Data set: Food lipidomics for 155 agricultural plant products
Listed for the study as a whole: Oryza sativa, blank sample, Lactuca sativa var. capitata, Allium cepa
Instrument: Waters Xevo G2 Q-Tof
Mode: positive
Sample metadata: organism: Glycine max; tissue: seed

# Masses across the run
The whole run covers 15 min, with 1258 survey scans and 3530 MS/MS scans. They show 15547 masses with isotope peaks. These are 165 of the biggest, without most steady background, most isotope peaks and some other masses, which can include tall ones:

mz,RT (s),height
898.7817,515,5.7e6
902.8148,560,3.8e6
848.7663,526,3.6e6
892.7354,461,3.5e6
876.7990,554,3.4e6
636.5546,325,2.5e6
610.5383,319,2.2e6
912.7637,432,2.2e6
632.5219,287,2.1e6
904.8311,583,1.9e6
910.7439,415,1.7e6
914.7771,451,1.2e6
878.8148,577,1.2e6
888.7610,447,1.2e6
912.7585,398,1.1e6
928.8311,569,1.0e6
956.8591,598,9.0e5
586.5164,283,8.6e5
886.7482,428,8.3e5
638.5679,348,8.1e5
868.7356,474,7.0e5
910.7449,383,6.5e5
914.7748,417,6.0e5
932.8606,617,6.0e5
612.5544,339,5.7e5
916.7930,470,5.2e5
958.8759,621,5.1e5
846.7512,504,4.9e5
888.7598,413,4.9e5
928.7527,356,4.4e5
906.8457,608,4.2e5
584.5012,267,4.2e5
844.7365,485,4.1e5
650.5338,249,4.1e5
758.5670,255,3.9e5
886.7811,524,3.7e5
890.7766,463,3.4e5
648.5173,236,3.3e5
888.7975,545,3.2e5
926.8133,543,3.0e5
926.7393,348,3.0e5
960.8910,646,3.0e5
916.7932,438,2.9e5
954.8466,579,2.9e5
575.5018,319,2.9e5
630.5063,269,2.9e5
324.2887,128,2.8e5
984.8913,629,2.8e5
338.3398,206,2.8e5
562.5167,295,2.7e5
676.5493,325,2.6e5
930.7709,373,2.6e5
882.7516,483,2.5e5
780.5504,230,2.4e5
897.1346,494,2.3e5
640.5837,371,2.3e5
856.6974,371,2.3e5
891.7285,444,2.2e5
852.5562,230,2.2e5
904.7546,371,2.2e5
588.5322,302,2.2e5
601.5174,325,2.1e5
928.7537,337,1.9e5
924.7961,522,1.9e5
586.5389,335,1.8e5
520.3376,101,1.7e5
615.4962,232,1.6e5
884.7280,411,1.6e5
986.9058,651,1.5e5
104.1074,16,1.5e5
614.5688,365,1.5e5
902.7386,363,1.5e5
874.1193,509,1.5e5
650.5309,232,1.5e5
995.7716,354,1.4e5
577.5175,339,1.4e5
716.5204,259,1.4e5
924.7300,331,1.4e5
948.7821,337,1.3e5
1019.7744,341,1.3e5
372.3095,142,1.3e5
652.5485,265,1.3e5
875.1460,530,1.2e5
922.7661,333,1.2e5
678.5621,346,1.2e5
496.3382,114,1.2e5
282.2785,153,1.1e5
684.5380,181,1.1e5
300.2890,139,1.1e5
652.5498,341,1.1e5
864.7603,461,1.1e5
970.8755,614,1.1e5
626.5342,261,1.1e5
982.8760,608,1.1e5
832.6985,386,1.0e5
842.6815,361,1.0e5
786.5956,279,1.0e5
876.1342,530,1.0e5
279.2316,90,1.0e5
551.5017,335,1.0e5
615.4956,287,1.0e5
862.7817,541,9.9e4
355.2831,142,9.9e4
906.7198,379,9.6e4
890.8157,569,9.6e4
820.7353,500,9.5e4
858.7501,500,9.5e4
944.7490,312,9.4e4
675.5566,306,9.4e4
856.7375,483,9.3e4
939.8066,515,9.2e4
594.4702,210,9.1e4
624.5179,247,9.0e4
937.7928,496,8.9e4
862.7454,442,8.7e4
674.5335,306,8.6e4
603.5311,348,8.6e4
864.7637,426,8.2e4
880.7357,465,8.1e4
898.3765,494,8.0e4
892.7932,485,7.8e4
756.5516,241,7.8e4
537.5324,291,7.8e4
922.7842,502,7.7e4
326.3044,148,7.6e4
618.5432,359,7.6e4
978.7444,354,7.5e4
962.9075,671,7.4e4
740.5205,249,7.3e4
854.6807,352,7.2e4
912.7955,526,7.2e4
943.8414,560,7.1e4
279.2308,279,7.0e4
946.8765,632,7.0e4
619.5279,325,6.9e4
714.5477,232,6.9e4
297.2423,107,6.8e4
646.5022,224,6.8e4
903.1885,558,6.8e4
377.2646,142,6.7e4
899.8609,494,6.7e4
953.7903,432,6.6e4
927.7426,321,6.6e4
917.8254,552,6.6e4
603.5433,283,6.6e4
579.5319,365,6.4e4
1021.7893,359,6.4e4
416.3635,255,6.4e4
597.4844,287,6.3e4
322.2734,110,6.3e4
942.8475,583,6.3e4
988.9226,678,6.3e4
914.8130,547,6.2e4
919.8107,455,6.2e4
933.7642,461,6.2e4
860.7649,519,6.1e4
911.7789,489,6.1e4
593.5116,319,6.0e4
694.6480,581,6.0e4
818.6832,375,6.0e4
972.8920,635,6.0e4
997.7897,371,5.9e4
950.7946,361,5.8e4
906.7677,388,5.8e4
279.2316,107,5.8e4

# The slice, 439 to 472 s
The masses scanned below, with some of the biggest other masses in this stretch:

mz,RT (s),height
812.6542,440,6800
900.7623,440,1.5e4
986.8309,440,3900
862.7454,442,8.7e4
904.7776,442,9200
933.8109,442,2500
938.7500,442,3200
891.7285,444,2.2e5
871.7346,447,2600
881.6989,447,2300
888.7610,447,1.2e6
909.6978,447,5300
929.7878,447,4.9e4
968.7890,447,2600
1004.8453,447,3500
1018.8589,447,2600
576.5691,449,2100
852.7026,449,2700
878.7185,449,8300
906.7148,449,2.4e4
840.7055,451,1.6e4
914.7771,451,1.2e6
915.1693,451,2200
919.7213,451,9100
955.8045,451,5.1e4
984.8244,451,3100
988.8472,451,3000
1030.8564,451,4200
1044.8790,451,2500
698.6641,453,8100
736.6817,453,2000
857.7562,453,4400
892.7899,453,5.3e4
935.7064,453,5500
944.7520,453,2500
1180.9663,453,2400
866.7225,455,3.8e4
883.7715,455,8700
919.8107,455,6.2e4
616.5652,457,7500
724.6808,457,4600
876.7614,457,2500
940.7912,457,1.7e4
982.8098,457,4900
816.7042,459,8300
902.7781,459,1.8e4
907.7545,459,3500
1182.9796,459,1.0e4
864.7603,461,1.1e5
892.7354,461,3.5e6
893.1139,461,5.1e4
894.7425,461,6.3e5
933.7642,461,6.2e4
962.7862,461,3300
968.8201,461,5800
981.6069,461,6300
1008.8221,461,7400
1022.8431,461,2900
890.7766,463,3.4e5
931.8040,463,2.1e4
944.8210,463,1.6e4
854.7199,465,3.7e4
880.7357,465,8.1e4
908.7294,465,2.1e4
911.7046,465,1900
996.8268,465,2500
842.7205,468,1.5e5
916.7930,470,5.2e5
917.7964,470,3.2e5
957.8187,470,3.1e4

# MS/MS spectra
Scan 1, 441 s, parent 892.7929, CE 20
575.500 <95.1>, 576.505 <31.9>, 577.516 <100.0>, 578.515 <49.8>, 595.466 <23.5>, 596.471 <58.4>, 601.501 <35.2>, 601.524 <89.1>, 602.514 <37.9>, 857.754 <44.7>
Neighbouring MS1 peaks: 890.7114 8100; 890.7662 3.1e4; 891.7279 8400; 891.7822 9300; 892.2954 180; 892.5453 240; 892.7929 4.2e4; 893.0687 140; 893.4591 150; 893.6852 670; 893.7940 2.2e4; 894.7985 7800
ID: Ion formula C55H106NO7+; adduct and structure open. Estimated probability 0.96. Likely class: Glycerolipids.
Annotated peaks:
  857.754: C55H101O6+ (H2O + NH3 lost)
  601.501: C35H69O7+
  578.515: C36H68NO4+
  577.516: C37H69O4+
  575.500: C37H67O4+

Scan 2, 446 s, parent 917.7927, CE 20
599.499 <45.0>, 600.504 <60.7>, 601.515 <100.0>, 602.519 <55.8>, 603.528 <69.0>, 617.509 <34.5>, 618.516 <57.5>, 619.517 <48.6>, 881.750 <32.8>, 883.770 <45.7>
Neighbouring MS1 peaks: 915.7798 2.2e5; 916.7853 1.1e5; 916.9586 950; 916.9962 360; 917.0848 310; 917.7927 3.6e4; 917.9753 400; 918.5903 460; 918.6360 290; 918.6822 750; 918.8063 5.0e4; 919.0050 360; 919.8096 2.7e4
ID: Tentative composition C57H106NO7+. The selected precursor is its M+1 isotope peak.

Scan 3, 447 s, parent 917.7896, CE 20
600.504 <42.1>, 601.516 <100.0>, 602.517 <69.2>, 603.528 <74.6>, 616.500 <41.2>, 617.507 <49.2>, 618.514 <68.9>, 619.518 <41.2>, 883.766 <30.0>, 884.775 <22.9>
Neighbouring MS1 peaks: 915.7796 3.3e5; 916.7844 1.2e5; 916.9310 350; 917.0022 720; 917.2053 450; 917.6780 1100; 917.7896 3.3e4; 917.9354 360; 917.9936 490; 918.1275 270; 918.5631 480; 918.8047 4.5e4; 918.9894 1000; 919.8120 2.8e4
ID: Ion formula C57H106NO7+; adduct and structure open. The selected precursor is its M+1 isotope peak.

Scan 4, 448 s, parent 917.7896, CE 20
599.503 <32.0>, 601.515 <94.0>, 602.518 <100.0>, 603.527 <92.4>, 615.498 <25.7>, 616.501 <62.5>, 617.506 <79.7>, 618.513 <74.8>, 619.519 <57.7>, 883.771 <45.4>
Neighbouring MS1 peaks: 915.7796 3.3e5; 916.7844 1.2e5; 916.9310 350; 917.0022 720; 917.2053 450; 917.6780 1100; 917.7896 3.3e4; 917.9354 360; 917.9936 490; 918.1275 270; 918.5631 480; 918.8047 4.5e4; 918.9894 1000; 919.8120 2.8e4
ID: Tentative composition C57H106NO7+. The selected precursor is its M+1 isotope peak.

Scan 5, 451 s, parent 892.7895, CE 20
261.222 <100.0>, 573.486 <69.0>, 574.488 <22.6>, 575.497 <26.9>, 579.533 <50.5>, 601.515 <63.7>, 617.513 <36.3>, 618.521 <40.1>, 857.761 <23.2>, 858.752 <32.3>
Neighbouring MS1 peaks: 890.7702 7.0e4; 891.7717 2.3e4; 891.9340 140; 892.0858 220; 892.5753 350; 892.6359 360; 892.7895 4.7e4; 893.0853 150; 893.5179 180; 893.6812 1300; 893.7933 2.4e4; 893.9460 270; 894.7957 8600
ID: Ion formula C55H106NO7+; adduct and structure open. Estimated probability 0.91. Likely class: Glycerolipids.
Annotated peaks:
  858.752: C54H100NO6+
  857.761: C55H101O6+ (H2O + NH3 lost)
  618.521: C39H70O5+•
  579.533: C37H71O4+
  261.222: C18H29O+

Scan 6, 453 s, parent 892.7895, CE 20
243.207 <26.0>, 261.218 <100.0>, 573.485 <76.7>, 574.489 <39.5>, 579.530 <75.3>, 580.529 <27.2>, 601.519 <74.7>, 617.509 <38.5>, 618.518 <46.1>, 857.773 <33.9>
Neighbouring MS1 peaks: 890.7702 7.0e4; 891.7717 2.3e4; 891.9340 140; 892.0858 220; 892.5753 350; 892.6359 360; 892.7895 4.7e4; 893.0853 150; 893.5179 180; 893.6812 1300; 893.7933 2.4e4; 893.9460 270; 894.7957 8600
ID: Tentative composition C55H106NO7+. Much of the strong signal is not assigned to this ion.

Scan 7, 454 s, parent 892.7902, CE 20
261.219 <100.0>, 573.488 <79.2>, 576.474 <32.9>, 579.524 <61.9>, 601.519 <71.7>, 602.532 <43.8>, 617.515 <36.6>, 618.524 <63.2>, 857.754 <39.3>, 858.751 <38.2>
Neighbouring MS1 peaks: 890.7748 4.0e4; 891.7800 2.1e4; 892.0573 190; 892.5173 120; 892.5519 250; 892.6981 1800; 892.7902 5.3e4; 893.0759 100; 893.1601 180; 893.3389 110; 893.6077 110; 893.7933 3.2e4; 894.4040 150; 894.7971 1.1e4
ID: Tentative composition C55H106NO7+.

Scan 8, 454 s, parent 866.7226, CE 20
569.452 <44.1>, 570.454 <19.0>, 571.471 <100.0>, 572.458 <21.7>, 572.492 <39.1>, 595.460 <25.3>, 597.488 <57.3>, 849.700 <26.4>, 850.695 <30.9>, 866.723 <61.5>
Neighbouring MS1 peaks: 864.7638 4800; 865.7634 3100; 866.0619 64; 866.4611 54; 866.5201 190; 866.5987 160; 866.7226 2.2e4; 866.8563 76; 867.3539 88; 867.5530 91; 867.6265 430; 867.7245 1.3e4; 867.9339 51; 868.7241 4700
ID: Ion formula C55H96NO6+; adduct and structure open. Estimated probability 0.96. Likely class: Glycerolipids.
Annotated peaks:
  866.723: C55H96NO6+ (precursor)
  850.695: C54H92NO6+ (CH4 lost)
  849.700: C55H93O6+ (NH3 lost)
  597.488: C39H65O4+
  595.460: C38H61NO4+•
  572.492: C33H66NO6+
  571.471: C37H63O4+

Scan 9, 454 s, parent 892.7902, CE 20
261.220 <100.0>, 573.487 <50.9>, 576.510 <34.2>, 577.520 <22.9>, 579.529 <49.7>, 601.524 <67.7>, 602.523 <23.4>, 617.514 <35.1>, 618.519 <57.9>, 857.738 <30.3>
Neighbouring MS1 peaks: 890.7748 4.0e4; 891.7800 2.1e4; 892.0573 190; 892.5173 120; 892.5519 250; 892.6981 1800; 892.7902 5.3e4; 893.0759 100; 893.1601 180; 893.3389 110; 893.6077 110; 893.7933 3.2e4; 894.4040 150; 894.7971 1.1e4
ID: Tentative composition C55H106NO7+. A better scan would help confirm this.

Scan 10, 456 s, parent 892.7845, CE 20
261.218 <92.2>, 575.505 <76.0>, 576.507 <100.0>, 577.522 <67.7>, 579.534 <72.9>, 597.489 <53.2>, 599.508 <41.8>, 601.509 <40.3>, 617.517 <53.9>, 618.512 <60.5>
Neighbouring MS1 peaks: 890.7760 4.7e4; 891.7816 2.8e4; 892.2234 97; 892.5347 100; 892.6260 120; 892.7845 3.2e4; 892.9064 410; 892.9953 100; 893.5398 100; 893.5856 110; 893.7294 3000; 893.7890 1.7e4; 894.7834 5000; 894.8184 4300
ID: Tentative composition C55H104NO7+. Estimated probability 0.88. Likely class: Glycerolipids. The selected precursor is its M+2 isotope peak.

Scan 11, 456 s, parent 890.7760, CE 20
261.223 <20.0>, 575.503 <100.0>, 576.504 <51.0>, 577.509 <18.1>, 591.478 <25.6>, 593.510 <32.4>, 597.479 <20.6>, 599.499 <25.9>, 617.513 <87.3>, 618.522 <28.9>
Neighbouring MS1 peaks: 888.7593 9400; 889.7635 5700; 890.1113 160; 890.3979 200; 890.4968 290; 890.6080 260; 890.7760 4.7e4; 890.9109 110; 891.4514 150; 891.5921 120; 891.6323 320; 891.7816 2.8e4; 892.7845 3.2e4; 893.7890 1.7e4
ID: Tentative composition C55H104NO7+.
Annotated peaks:
  618.522: C39H70O5+•
  617.513: C39H69O5+
  593.510: C37H69O5+
  575.503: C37H67O4+
  261.223: C18H29O+

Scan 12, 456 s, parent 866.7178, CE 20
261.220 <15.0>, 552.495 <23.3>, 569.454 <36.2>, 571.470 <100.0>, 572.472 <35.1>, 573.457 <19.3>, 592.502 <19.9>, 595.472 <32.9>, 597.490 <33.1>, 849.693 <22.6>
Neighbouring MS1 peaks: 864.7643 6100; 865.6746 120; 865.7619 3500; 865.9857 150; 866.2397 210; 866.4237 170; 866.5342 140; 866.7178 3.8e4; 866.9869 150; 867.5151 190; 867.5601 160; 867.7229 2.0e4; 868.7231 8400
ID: [M+NH4]+ of TG 52:7, C55H92O6 (rule-based lipid annotation).
Annotated peaks:
  849.693: C55H93O6+ (NH3 lost)
  597.490: C39H65O4+
  595.472: C39H63O4+
  571.470: C37H63O4+
  569.454: C37H61O4+
  261.220: C18H29O+

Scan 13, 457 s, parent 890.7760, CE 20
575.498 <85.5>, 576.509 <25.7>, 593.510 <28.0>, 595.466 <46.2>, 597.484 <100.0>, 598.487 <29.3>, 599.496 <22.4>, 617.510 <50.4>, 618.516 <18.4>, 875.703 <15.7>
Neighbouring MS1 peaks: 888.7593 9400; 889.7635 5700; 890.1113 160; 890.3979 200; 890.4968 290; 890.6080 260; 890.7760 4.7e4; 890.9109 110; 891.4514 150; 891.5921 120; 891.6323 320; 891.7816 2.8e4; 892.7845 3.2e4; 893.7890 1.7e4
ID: Ion formula C55H104NO7+; adduct and structure open. A better scan would help confirm this.

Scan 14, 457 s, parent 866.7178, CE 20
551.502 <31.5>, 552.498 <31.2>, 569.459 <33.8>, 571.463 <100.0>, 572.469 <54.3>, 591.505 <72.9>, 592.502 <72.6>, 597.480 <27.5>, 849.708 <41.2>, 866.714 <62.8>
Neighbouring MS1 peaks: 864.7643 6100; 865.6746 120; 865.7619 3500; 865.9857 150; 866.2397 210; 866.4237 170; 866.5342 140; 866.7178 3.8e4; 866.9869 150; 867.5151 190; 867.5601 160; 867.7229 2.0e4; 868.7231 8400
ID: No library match. No formula scored well.

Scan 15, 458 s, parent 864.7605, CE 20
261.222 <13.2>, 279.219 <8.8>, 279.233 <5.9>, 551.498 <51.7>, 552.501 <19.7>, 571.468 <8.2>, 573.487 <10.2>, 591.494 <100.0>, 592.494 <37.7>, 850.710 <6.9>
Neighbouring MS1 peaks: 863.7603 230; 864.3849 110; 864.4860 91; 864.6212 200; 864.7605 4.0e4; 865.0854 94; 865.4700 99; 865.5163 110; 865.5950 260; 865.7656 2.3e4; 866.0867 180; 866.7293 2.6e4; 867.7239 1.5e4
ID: Ion formula C53H102NO7+; adduct and structure open.

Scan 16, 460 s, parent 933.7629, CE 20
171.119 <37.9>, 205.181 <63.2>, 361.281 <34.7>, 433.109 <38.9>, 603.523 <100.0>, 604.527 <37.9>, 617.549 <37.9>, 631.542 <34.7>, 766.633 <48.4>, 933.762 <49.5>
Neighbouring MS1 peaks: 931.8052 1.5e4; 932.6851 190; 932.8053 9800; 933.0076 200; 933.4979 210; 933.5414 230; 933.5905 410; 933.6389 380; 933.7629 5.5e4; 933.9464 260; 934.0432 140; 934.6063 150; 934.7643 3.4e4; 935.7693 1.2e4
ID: Tentative composition C59H101N2O6+. Another ion of the same compound would help confirm this. Estimated probability 0.87.
Annotated peaks:
  933.762: C59H101N2O6+ (precursor)
  766.633: C49H84NO5+
  603.523: C41H67N2O+
  205.181: C14H23N+•

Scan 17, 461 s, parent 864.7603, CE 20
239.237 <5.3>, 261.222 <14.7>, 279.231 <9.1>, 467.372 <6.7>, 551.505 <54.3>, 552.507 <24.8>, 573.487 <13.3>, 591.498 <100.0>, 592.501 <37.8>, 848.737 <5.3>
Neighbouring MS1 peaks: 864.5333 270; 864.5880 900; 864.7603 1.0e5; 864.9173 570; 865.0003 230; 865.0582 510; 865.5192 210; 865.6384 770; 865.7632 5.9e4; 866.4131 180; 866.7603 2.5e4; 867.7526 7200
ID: Tentative composition C53H102NO7+.
Annotated peaks:
  848.737: C52H98NO7+ (CH4 lost)
  591.498: C37H67O5+
  551.505: C35H67O4+
  467.372: C28H51O5+
  279.231: C18H31O2+
  261.222: C18H29O+
  239.237: C16H31O+

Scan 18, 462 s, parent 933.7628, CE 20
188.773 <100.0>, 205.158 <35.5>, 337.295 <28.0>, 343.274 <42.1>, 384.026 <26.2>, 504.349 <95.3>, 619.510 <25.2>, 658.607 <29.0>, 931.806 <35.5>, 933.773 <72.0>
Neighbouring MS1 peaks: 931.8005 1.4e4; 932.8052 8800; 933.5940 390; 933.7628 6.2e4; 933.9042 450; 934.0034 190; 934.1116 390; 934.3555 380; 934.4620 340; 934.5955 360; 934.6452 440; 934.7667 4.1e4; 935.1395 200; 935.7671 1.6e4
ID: Tentative composition C59H101N2O6+. Another ion of the same compound would help confirm this. Estimated probability 0.82.
Annotated peaks:
  933.773: C59H101N2O6+ (precursor)
  619.510: C42H67O3+
  504.349: C33H46NO3+
  343.274: C22H35N2O+
  205.158: C14H21O+

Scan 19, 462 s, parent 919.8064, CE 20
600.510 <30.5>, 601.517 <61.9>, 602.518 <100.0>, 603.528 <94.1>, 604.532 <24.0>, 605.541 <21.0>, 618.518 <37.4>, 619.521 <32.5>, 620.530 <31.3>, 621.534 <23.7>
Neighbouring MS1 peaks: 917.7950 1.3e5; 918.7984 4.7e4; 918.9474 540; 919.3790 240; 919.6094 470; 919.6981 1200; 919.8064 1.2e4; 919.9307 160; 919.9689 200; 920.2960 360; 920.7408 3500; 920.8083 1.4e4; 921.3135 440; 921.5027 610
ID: Tentative composition C61H107O5+. A better scan would help confirm this. Much of the strong signal is not assigned to this ion.

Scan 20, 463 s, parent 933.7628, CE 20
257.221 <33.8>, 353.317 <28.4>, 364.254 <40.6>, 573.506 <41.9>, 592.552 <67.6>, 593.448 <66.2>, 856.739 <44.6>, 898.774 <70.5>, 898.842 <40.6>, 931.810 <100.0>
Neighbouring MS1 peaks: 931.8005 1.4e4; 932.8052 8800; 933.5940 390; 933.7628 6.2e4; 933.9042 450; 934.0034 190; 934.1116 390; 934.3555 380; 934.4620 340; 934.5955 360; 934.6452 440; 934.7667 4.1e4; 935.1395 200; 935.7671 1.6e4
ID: Tentative composition C59H101N2O6+. Another ion of the same compound would help confirm this. Estimated probability 0.82.
Annotated peaks:
  856.739: C54H98NO6+ (C5H3N lost)
  353.317: C21H41N2O2+
  257.221: C14H29N2O2+

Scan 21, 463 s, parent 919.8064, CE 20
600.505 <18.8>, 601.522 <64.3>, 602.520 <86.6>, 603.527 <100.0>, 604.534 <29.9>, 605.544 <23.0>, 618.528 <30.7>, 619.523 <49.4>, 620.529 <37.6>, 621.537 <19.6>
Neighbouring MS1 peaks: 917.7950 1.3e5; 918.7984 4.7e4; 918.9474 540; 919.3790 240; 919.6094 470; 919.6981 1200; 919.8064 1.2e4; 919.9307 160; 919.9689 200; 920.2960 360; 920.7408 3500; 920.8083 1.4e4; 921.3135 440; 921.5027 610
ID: Tentative composition C61H107O5+. A better scan would help confirm this. Much of the strong signal is not assigned to this ion.

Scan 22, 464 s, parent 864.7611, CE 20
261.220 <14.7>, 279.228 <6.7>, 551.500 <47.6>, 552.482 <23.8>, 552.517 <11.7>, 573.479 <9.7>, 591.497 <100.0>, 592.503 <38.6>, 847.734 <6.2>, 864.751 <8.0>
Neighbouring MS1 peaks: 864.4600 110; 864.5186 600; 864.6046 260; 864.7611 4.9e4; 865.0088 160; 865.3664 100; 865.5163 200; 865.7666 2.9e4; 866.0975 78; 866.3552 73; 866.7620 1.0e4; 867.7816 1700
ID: Tentative composition C53H102NO7+.
Annotated peaks:
  847.734: C53H99O7+ (NH3 lost)
  591.497: C37H67O5+

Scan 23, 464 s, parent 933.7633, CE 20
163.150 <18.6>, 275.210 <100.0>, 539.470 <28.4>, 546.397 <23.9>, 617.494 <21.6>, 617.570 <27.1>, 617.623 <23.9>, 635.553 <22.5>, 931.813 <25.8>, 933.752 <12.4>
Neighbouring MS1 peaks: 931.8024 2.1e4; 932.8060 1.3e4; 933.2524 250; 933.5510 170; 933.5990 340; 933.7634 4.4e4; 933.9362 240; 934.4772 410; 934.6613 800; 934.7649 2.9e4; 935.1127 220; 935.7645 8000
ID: Tentative composition C59H101N2O6+. Another ion of the same compound would help confirm this. Estimated probability 0.81.
Annotated peaks:
  635.553: C42H71N2O2+
  617.623: C42H81O2+
  617.570: C37H77O6+
  617.494: C42H65O3+
  546.397: C36H52NO3+
  275.210: C17H27N2O+

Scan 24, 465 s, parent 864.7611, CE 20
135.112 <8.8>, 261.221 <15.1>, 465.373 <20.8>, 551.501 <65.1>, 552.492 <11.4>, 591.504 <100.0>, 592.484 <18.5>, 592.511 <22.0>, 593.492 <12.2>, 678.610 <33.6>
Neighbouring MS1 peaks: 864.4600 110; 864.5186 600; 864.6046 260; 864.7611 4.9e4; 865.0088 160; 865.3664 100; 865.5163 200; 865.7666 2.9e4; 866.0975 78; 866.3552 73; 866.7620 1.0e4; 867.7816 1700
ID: Ion formula C53H102NO7+; adduct and structure open. Estimated probability 0.97. Likely class: Glycerolipids.
Annotated peaks:
  592.511: C33H70NO7+
  551.501: C35H67O4+
  465.373: C32H49O2+
  261.221: C18H29O+

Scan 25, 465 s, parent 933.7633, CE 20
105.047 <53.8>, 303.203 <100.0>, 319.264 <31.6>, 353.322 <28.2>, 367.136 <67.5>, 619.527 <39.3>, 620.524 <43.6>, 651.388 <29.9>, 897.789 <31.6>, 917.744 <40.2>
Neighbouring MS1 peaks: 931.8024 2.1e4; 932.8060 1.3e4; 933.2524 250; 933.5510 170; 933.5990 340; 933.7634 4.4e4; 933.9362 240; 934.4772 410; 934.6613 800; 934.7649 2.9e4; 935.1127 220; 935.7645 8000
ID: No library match. No formula scored well. Losses from the precursor: HCl to 897.789.

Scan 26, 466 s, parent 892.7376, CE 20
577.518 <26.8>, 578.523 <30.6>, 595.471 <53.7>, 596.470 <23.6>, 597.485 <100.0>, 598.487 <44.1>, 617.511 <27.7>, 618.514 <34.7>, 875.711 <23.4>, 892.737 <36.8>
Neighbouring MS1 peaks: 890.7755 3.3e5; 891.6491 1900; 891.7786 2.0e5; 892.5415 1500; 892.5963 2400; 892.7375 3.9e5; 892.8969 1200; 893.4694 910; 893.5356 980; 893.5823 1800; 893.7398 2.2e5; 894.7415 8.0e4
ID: Ion formula C57H98NO6+; adduct and structure open. Estimated probability 0.99. Likely class: Glycerolipids.
Annotated peaks:
  892.737: C57H98NO6+ (precursor)
  875.711: C57H95O6+ (NH3 lost)
  617.511: C39H69O5+
  597.485: C39H65O4+
  596.470: C38H62NO4+
  595.471: C39H63O4+
  577.518: C37H69O4+

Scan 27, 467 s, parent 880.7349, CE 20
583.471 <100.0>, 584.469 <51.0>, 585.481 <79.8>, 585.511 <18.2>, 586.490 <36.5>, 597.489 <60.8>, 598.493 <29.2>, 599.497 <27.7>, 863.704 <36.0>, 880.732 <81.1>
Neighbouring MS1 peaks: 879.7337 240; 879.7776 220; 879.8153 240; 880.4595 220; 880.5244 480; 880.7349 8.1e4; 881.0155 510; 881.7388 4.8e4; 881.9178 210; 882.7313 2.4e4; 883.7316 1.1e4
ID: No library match. No formula scored well.

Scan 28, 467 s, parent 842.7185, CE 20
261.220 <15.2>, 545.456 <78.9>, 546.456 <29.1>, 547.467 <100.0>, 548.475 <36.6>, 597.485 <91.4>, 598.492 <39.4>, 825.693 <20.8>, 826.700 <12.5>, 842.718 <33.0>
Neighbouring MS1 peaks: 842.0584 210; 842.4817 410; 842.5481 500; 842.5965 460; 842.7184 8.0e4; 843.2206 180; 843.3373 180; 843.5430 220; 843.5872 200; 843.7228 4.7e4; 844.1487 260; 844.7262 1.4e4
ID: [M+NH4]+ of TG 50:5, C53H92O6 (rule-based lipid annotation).
Annotated peaks:
  842.718: C53H96NO6+ (precursor)
  826.700: C53H94O6+•
  825.693: C53H93O6+ (NH3 lost)
  597.485: C39H65O4+
  545.456: C35H61O4+
  261.220: C18H29O+

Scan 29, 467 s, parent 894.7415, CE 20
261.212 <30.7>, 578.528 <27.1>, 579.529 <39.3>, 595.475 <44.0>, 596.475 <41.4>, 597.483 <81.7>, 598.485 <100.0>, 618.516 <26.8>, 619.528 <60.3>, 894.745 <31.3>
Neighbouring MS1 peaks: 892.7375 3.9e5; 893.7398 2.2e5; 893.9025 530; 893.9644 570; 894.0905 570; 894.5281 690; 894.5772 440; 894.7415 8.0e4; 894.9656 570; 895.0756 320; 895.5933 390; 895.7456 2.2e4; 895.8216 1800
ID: Tentative composition C57H98NO6+. Estimated probability 0.86. Likely class: Glycerolipids. The selected precursor is its M+2 isotope peak.

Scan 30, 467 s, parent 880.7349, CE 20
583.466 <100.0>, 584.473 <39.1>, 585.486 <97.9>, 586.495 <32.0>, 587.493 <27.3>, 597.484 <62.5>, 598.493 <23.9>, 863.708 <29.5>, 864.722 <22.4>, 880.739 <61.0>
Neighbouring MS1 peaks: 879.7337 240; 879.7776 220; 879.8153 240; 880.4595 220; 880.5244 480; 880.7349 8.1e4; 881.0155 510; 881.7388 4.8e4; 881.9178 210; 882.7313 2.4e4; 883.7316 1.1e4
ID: Ion formula C56H98NO6+; adduct and structure open. Estimated probability 1.00. Likely class: Glycerolipids.
Annotated peaks:
  880.739: C56H98NO6+ (precursor)
  864.722: C56H96O6+•
  863.708: C56H95O6+ (NH3 lost)
  598.493: C39H66O4+•
  586.495: C38H66O4+•
  585.486: C38H65O4+

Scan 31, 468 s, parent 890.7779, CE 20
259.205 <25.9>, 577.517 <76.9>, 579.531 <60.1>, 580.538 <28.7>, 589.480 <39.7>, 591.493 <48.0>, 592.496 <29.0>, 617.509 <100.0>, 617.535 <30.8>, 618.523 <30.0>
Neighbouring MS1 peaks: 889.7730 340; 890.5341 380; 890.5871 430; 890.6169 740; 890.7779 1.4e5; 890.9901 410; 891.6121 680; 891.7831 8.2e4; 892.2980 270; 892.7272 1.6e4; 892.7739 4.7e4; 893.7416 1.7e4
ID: Tentative composition C55H104NO7+. A better scan would help confirm this.

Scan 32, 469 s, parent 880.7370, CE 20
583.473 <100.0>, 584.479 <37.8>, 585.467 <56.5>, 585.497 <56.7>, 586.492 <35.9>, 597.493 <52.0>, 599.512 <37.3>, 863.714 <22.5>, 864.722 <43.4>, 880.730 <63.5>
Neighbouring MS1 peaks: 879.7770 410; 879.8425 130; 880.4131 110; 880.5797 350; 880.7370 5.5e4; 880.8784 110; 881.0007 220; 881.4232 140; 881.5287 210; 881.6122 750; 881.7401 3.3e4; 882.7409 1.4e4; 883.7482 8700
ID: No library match. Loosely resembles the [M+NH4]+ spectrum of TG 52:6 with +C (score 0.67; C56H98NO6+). No formula scored well. Losses from the precursor: NH3 to 863.714.

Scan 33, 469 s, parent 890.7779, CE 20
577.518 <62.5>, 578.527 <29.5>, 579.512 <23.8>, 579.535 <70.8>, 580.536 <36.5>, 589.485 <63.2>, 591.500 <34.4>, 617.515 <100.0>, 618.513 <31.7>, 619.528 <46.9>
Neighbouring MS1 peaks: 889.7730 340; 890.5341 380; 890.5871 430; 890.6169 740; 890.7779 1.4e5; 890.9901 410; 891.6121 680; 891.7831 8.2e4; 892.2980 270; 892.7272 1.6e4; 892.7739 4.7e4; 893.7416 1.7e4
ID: Tentative composition C55H104NO7+. Estimated probability 0.57.
Annotated peaks:
  619.528: C39H71O5+
  618.513: C38H68NO5+
  617.515: C39H69O5+
  591.500: C37H67O5+
  589.485: C37H65O5+
  579.535: C37H71O4+
  577.518: C37H69O4+

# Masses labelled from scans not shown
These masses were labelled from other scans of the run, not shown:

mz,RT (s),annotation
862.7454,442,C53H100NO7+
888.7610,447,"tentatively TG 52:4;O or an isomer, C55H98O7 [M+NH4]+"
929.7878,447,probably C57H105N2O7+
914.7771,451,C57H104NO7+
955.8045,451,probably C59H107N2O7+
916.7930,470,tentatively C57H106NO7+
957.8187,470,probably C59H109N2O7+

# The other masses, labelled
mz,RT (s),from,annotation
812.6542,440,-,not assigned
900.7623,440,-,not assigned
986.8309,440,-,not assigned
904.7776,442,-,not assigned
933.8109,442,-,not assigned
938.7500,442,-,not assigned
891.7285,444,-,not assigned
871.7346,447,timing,probably [M+H]+ of the molecule that gives 888.7610 (tentatively TG 52:4;O or an isomer)
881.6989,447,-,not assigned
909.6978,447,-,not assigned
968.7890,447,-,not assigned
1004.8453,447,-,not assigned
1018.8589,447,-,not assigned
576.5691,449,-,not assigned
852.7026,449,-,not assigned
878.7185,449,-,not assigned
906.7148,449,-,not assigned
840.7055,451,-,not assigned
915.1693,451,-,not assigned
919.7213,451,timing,probably [M+2Na-H]+ of the molecule that gives 892.7899 (C55H102O7)
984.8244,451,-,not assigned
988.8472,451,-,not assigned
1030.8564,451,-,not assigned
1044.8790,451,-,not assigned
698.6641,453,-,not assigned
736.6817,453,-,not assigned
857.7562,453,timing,probably [M+H-H2O]+ of the molecule that gives 892.7899 (C55H102O7)
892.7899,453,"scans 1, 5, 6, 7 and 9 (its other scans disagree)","C55H106NO7+, which with 857.7562 and 919.7213 fits [M+NH4]+ of C55H102O7"
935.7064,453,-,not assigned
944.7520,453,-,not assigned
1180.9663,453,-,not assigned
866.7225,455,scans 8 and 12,"TG 52:7, C55H92O6 [M+NH4]+"
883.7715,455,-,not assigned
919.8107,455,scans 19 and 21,tentatively C61H107O5+ (the spectrum may be mixed)
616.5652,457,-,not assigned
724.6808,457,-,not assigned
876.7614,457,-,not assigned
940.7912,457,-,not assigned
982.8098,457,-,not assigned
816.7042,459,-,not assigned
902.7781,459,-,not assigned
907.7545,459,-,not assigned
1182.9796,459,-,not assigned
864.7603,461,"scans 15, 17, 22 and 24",probably C53H102NO7+
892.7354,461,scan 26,C57H98NO6+
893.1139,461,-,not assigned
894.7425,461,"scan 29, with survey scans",probably an isotope peak of 892.7354
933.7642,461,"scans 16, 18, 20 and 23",tentatively C59H101N2O6+
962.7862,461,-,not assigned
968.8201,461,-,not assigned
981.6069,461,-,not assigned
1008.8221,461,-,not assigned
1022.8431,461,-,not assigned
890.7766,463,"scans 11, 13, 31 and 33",tentatively C55H104NO7+
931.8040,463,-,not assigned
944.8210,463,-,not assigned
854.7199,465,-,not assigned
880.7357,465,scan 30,C56H98NO6+
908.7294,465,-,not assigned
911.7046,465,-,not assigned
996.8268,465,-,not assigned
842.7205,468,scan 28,"TG 50:5, C53H92O6 [M+NH4]+"
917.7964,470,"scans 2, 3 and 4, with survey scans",probably an isotope peak of 916.7930

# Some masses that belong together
- At 447 s, 2 masses probably come from one molecule, tentatively TG 52:4;O or an isomer (C55H98O7): 888.7610 [M+NH4]+ and 871.7346 [M+H]+.
- At 453 s, 3 masses probably come from one molecule, C55H102O7: 892.7899 [M+NH4]+, 857.7562 [M+H-H2O]+ and 919.7213 [M+2Na-H]+.